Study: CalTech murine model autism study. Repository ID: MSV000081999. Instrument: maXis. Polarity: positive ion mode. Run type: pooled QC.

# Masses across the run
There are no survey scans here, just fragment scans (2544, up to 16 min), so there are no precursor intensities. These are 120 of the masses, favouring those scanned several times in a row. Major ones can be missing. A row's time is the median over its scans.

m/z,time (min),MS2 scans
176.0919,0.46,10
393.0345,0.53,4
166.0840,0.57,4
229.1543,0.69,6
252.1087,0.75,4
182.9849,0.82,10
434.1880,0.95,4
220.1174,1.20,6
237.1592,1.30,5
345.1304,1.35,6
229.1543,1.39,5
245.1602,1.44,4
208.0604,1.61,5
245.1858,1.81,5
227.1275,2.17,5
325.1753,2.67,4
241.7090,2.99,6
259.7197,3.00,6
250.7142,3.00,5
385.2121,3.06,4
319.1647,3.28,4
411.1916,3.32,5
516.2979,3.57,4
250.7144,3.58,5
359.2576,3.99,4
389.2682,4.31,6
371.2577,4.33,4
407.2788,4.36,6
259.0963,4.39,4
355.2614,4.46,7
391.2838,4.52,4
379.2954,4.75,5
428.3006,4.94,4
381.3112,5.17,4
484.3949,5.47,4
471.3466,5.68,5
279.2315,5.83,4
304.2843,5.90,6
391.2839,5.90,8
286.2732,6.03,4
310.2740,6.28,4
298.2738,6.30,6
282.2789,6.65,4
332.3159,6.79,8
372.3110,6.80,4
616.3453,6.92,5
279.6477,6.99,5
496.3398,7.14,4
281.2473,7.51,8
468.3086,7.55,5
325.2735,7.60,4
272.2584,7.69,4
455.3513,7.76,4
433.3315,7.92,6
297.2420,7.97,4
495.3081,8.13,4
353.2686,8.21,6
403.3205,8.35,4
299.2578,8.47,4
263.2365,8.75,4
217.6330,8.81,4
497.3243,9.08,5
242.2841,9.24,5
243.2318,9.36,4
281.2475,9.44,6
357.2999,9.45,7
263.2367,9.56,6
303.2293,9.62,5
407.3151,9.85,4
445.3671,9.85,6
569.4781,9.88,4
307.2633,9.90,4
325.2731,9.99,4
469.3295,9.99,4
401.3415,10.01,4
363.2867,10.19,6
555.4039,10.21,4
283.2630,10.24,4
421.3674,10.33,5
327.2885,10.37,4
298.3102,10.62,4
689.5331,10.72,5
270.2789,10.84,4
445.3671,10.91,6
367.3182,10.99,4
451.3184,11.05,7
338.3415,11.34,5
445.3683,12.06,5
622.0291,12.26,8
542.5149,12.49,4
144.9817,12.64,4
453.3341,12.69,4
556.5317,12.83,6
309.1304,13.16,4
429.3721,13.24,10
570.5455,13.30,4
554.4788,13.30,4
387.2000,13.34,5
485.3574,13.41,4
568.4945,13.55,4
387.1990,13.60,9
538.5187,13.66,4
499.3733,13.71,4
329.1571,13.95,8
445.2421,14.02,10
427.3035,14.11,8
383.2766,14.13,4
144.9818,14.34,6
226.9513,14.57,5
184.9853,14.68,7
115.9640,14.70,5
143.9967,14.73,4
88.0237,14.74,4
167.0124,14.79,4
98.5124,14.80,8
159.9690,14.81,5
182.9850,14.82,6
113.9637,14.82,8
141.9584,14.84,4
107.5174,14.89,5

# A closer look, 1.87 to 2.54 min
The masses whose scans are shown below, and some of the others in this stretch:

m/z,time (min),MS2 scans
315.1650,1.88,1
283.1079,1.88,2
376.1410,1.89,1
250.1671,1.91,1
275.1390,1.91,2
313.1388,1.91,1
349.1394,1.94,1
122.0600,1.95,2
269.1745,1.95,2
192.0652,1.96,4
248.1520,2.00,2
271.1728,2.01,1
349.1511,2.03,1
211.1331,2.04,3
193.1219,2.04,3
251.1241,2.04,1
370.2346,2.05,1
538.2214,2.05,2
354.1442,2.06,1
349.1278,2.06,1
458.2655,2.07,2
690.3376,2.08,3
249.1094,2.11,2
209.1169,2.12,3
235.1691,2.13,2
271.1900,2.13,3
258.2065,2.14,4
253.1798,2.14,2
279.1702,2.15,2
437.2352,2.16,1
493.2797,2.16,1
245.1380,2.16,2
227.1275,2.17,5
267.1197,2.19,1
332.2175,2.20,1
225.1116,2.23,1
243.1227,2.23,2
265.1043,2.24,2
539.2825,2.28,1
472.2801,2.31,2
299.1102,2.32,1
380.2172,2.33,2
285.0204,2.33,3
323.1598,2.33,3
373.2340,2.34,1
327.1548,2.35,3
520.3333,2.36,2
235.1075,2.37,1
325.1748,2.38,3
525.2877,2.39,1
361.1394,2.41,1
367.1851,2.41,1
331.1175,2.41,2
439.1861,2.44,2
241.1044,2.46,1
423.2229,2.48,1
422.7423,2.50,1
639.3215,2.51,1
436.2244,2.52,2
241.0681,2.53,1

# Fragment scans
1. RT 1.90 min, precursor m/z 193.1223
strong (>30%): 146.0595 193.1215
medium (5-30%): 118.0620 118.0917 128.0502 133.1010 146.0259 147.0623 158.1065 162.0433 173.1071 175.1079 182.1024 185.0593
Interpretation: Best ion formula, uncertain: C12H17O2+.

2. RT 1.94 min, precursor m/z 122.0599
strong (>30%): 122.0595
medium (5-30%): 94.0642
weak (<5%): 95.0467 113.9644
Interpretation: Likely formula C7H7NO ([M+H]+, ion C7H8NO+). Confidence 0.88.
Peak assignments:
m/z 122.0595 C7H8NO+ (precursor)
m/z 94.0642 C6H8N+
Structure candidates for C7H7NO [M+H]+, most likely first:
Formanilide, O=CNc1ccccc1 36%
4-Aminobenzaldehyde, Nc1ccc(C=O)cc1 6%
3,4,5-trimethylidenepyrrolidin-2-one, C=C1NC(=O)C(=C)C1=C 5%
not listed 53%

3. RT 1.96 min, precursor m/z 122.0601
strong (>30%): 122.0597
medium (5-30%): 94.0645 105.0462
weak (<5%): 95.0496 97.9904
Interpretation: Likely formula C7H7NO ([M+H]+, ion C7H8NO+). Confidence 0.96.
Peak assignments:
m/z 122.0597 C7H8NO+ (precursor)
m/z 95.0496 C6H7O+
m/z 94.0645 C6H8N+
Structure candidates for C7H7NO [M+H]+, most likely first:
Formanilide, O=CNc1ccccc1 48%
2-oxa-4-azabicyclo[3.2.2]nona-1(7),5,8-triene, c1cc2ccc1NCO2 5%
4-Aminobenzaldehyde, Nc1ccc(C=O)cc1 3%
not listed 44%

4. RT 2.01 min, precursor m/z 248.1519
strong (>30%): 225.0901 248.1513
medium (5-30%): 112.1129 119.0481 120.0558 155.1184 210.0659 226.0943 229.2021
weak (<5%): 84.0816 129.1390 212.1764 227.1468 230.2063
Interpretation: By mass alone: 155.1184 C8H15N2O+, 129.1390 C7H17N2+. No confident formula. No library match.

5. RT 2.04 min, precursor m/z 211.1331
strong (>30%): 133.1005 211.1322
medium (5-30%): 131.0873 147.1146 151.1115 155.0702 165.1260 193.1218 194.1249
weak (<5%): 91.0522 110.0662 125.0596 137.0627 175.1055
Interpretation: Composition C12H19O3+; not identified further. Confidence 1.00.
Peak assignments:
m/z 211.1322 C12H19O3+ (precursor)
m/z 193.1218 C12H17O2+
m/z 155.0702 C8H11O3+
m/z 151.1115 C10H15O+
m/z 133.1005 C10H13+
m/z 125.0596 C7H9O2+
Structure candidates for C12H18O3 [M+H]+, most likely first:
Jasmonic acid, CCC=CCC1C(=O)CCC1CC(=O)O 10%
not listed 90%

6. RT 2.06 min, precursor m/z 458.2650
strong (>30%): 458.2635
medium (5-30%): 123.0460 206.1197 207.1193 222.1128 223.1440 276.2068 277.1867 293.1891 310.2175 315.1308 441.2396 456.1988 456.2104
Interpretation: Precursor loses NH3 to 441.2396. No confident formula. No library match.

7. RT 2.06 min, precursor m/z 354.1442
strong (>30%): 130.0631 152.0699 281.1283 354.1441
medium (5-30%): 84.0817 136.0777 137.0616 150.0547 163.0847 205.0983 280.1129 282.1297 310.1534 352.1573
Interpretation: Best ion formula, uncertain: C19H20N3O4+.

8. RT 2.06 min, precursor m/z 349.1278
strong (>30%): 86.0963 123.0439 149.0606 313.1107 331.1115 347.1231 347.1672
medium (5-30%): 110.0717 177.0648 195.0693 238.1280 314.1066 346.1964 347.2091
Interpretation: By mass alone: 123.0439 C7H7O2+, 86.0963 C5H12N+. Possible markers: 86.0963 (leucine or isoleucine immonium). No confident formula. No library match.

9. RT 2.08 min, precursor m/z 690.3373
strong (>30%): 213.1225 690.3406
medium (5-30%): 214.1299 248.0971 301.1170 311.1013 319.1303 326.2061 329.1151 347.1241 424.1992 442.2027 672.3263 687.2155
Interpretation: Best ion formula, uncertain: C38H48N3O9+. Confidence 0.58.
Peak assignments:
m/z 690.3406 C38H48N3O9+ (precursor)
m/z 672.3263 C38H46N3O8+
m/z 442.2027 C28H28NO4+
m/z 347.1241 C17H19N2O6+
m/z 326.2061 C16H28N3O4+
m/z 311.1013 C17H15N2O4+
m/z 301.1170 C16H17N2O4+
m/z 213.1225 C10H17N2O3+
Structure candidates for C38H47N3O9 [M+H]+, most likely first:
O=C(NCCO)C1CCCN1C(=O)C12CC3OC(=O)C1N(Cc1ccc(C=CC4CCC5OC5C4)cc1)OC2C1OC(C2CC2)(C2CC2)OC31 21%
O=C(NCCO)C1CCCN1C(=O)C12CC3OC(=O)C1N(Cc1cccc(C=CC4CCC5OC5C4)c1)OC2C1OC(C2CC2)(C2CC2)OC31 4%
not listed 75%

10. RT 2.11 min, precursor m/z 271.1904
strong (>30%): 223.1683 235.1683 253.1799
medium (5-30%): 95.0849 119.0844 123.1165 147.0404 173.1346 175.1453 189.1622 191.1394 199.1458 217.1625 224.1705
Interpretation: Composition C15H27O4+; not identified further. This ion alone may not settle the call. Confidence 0.98.
Peak assignments:
m/z 253.1799 C15H25O3+
m/z 235.1683 C15H23O2+
m/z 223.1683 C14H23O2+
m/z 123.1165 C9H15+
m/z 119.0844 C9H11+
m/z 95.0849 C7H11+

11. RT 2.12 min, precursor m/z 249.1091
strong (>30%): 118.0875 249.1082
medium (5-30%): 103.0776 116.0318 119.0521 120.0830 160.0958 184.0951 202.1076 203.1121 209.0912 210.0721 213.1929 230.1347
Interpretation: Composition C12H18NaO4+; not identified further. This ion alone may not settle the call.

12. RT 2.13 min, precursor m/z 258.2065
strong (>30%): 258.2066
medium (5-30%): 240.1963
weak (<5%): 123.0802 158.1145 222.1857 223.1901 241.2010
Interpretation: Likely formula C14H27NO3 ([M+H]+, ion C14H28NO3+). Confidence 0.94.
Peak assignments:
m/z 258.2066 C14H28NO3+ (precursor)
m/z 240.1963 C14H26NO2+
m/z 222.1857 C14H24NO+
Structure candidates for C14H27NO3 [M+H]+, most likely first:
CC1NC(CCCCCCCC(=O)O)CCC1O 21%
not listed 79%

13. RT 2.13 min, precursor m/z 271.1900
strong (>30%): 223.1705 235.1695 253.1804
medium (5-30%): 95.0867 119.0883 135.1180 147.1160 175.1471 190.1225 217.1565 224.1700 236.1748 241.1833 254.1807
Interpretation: Composition C15H27O4+; not identified further. This ion alone may not settle the call. Confidence 0.98.
Peak assignments:
m/z 253.1804 C15H25O3+
m/z 235.1695 C15H23O2+
m/z 175.1471 C13H19+
m/z 147.1160 C11H15+

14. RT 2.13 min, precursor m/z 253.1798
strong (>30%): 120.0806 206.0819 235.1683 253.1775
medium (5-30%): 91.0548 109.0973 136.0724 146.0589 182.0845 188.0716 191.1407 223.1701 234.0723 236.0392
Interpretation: Precursor loses H2O to 235.1683, CH2O to 223.1701. By mass alone: 91.0548 C7H7+. No confident formula. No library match.

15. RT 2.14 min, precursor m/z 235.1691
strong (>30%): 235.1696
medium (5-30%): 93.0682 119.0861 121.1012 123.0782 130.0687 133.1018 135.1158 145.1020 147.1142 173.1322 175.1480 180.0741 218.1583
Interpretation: Precursor loses C2H4O2 to 175.1480. Formula candidates: C15H23O2+ 0.55. Assuming C15H23O2+: fragments: 175.1480 C13H19+, 173.1322 C13H17+, 135.1158 C10H15+, 133.1018 C10H13+, 121.1012 C9H13+, 119.0861 C9H11+. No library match.

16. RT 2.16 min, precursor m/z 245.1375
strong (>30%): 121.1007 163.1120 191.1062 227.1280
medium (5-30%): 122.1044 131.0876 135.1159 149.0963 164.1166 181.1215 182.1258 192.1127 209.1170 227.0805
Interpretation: Likely formula C12H20O5 ([M+H]+, ion C12H21O5+). Confidence 0.97.
Peak assignments:
m/z 227.1280 C12H19O4+
m/z 209.1170 C12H17O3+
m/z 191.1062 C12H15O2+
m/z 181.1215 C11H17O2+
m/z 163.1120 C11H15O+
m/z 149.0963 C10H13O+
m/z 135.1159 C10H15+
m/z 121.1007 C9H13+

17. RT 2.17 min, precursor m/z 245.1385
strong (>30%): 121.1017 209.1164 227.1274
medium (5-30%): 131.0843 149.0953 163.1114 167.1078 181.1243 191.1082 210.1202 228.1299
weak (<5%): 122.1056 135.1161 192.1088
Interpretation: Likely formula C12H20O5 ([M+H]+, ion C12H21O5+). Confidence 0.95.
Peak assignments:
m/z 227.1274 C12H19O4+
m/z 209.1164 C12H17O3+
m/z 163.1114 C11H15O+
m/z 149.0953 C10H13O+
m/z 121.1017 C9H13+

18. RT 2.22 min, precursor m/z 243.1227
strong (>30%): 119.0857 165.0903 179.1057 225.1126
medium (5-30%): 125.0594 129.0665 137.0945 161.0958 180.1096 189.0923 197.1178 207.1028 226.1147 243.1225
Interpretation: Likely formula C12H18O5 ([M+H]+, ion C12H19O5+). Confidence 0.96.
Peak assignments:
m/z 243.1225 C12H19O5+ (precursor)
m/z 225.1126 C12H17O4+
m/z 197.1178 C11H17O3+
m/z 179.1057 C11H15O2+
m/z 165.0903 C10H13O2+
m/z 161.0958 C11H13O+
m/z 125.0594 C7H9O2+
m/z 119.0857 C9H11+
Structure candidates for C12H18O5 [M+H]+, most likely first:
O=C(O)CCC12CCCCC1(O)OC(=O)CC2 10%
O=C(O)CCC1(CCC(=O)O)CCCCC1=O 9%
O=C(O)CCCCC1C(=O)CCC1CC(=O)O (in silico) 7%
CC1CCC(CC(=O)O)C(CCC(=O)O)C1=O 5%
3-[3-(2-carboxyethyl)-2-oxocyclohexyl]propanoic acid, O=C(O)CCC1CCCC(CCC(=O)O)C1=O 4%
not listed 65%

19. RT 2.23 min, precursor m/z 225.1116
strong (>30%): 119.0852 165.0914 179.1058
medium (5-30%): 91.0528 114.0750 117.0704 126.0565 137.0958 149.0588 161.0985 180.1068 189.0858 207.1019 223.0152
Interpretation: Appears at about the same time as scan 18, and together they fit one molecule, C12H18O5, as [M+H]+ there and [M+H-H2O]+ here. The ion is then C12H17O4+.
Peak assignments:
m/z 207.1019 C12H15O3+
m/z 179.1058 C11H15O2+
m/z 165.0914 C10H13O2+
m/z 149.0588 C9H9O2+
m/z 137.0958 C9H13O+
m/z 119.0852 C9H11+
m/z 117.0704 C9H9+

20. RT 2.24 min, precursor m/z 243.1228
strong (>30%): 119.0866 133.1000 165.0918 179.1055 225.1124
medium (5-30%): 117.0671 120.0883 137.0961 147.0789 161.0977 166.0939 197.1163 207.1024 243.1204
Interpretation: Composition C12H19O5+; not identified further. This ion alone may not settle the call. Confidence 0.95.
Peak assignments:
m/z 243.1204 C12H19O5+ (precursor)
m/z 225.1124 C12H17O4+
m/z 197.1163 C11H17O3+
m/z 179.1055 C11H15O2+
m/z 165.0918 C10H13O2+
m/z 137.0961 C9H13O+
m/z 133.1000 C10H13+

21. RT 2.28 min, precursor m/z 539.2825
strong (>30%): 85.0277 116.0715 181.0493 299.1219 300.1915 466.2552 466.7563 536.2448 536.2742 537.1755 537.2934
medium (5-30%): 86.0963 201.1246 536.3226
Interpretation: By mass alone: 86.0963 C5H12N+, 85.0277 C4H5O2+. Possible markers: 86.0963 (leucine or isoleucine immonium). No confident formula. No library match.

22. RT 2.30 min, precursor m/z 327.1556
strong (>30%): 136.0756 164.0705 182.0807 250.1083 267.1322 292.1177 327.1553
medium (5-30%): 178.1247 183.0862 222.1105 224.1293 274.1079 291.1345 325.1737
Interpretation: Composition C15H23N2O6+; not identified further. Confidence 0.99.
Peak assignments:
m/z 327.1553 C15H23N2O6+ (precursor)
m/z 292.1177 C15H18NO5+
m/z 291.1345 C15H19N2O4+
m/z 274.1079 C15H16NO4+
m/z 267.1322 C13H19N2O4+
m/z 250.1083 C13H16NO4+
m/z 182.0807 C9H12NO3+
m/z 164.0705 C9H10NO2+
m/z 136.0756 C8H10NO+

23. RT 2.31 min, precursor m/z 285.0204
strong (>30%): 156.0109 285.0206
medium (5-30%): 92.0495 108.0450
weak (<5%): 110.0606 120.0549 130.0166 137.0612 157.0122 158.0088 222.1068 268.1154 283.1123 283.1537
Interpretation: Putatively Sulfachloropyridazine (C10H9ClN4O2S, [M+H]+): Nc1ccc(S(=O)(=O)Nc2ccc(Cl)nn2)cc1 Could also be Sulfaclozine (Nc1ccc(S(=O)(=O)Nc2cncc(Cl)n2)cc1). Belongs to Benzenoids / Benzene and substituted derivatives.
Peak assignments:
m/z 285.0206 C10H10ClN4O2S+ (precursor)
m/z 156.0109 C6H6NO2S+
m/z 130.0166 C4H5ClN3+
m/z 110.0606 C6H8NO+
m/z 108.0450 C6H6NO+
m/z 92.0495 C6H6N+

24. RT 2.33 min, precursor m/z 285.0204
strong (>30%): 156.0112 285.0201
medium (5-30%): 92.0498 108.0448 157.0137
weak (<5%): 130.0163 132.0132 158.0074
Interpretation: Sulfachloropyridazine, Nc1ccc(S(=O)(=O)Nc2ccc(Cl)nn2)cc1; C10H9ClN4O2S, [M+H]+. No standard was run. Confidence 0.91. Likely class: Benzene and substituted derivatives.
Peak assignments:
m/z 285.0201 C10H10ClN4O2S+ (precursor)
m/z 156.0112 C6H6NO2S+
m/z 108.0448 C6H6NO+
m/z 92.0498 C6H6N+
Structure candidates for C10H9ClN4O2S [M+H]+, most likely first:
Sulfachloropyridazine, Nc1ccc(S(=O)(=O)Nc2ccc(Cl)nn2)cc1 91%
Sulfaclozine, Nc1ccc(S(=O)(=O)Nc2cncc(Cl)n2)cc1 4%
not listed 5%

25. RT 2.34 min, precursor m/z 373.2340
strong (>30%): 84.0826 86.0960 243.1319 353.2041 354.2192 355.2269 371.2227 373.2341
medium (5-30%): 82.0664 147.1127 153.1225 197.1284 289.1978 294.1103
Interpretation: By mass alone: 147.1127 C6H15N2O2+, 86.0960 C5H12N+. Possible markers: 86.0960 (leucine or isoleucine immonium). No confident formula. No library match.

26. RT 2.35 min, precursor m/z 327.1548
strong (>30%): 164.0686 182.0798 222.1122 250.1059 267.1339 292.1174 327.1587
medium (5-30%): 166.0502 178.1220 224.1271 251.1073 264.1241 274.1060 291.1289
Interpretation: Composition C15H23N2O6+; not identified further. Confidence 0.99.
Peak assignments:
m/z 292.1174 C15H18NO5+
m/z 274.1060 C15H16NO4+
m/z 267.1339 C13H19N2O4+
m/z 264.1241 C14H18NO4+
m/z 250.1059 C13H16NO4+
m/z 224.1271 C12H18NO3+
m/z 222.1122 C12H16NO3+
m/z 178.1220 C11H16NO+
m/z 166.0502 C8H8NO3+

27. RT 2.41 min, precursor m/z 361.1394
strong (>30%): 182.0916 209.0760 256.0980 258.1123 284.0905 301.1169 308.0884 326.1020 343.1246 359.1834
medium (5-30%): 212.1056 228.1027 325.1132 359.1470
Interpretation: Precursor loses H2O + NH3 to 326.1020. No confident formula. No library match.

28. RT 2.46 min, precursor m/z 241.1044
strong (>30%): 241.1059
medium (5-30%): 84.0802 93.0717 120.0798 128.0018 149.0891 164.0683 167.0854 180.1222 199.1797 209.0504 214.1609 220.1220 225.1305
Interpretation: By mass alone: 120.0798 C8H10N+, 84.0802 C5H10N+. Possible markers: 120.0798 (phenylalanine immonium), 84.0802 (lysine or pipecolate immonium). No confident formula. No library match.

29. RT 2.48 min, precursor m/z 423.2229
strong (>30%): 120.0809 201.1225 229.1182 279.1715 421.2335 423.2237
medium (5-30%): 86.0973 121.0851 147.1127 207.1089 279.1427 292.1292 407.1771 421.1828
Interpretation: Best ion formula, uncertain: C20H31N4O6+. Confidence 0.57.
Peak assignments:
m/z 423.2237 C20H31N4O6+ (precursor)
m/z 292.1292 C14H18N3O4+
m/z 279.1715 C18H21N3+•
m/z 229.1182 C10H17N2O4+
m/z 207.1089 C6H15N4O4+
m/z 201.1225 C9H17N2O3+
m/z 147.1127 C6H15N2O2+
m/z 120.0809 C8H10N+
m/z 86.0973 C5H12N+

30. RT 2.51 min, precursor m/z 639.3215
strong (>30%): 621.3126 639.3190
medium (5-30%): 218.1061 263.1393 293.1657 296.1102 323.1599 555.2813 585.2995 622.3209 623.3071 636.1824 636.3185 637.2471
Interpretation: Precursor loses H2O to 621.3126. No confident formula. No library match.

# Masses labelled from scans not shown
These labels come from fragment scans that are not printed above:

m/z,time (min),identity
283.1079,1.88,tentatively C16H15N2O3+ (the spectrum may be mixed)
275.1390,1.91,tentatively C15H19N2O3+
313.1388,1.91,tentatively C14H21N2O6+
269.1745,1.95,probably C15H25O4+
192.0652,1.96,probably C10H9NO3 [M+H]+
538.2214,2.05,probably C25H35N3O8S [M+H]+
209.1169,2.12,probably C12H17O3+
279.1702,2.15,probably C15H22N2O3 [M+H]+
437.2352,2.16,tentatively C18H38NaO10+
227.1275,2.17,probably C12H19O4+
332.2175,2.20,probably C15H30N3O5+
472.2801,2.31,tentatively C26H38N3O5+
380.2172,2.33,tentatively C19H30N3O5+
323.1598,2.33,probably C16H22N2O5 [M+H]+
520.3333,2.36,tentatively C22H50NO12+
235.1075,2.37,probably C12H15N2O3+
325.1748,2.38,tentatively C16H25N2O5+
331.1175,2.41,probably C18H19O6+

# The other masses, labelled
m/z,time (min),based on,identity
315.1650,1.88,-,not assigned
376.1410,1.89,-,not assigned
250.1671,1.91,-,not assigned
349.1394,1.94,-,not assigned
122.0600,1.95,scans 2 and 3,probably C7H7NO [M+H]+
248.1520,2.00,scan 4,not assigned
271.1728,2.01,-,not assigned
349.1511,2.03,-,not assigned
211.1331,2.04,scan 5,C12H19O3+
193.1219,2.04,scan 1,tentatively C12H17O2+
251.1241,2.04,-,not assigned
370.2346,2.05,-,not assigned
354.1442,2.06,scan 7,tentatively C19H20N3O4+
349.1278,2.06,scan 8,not assigned
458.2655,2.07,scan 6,not assigned
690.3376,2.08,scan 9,tentatively C38H48N3O9+
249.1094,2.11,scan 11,probably C12H18NaO4+
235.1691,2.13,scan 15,not assigned
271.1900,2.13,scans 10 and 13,probably C15H27O4+
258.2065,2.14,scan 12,probably C14H27NO3 [M+H]+
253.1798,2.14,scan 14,not assigned
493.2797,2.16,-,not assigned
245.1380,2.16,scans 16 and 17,probably C12H20O5 [M+H]+
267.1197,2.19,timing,probably [M+Na]+ of the molecule that gives 245.1380 (C12H20O5)
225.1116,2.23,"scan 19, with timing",probably [M+H-H2O]+ of the molecule that gives 243.1227 (C12H18O5)
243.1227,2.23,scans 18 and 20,probably C12H18O5 [M+H]+
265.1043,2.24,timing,probably [M+Na]+ of the molecule that gives 243.1227 (C12H18O5)
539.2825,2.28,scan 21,not assigned
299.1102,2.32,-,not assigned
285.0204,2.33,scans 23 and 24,"putatively Sulfachloropyridazine or an isomer, C10H9ClN4O2S [M+H]+, often an added standard"
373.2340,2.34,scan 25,not assigned
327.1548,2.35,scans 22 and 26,C15H23N2O6+
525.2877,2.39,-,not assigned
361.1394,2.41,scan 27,not assigned
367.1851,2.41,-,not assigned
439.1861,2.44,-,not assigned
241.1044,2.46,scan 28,not assigned
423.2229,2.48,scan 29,tentatively C20H31N4O6+
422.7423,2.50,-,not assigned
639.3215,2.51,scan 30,not assigned
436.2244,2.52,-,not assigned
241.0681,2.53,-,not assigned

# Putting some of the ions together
- At 2.16 min, 2 masses probably come from one molecule, C12H20O5: 245.1380 [M+H]+ and 267.1197 [M+Na]+.
- At 2.23 min, 3 masses probably come from one molecule, C12H18O5: 243.1227 [M+H]+, 265.1043 [M+Na]+ and 225.1116 [M+H-H2O]+.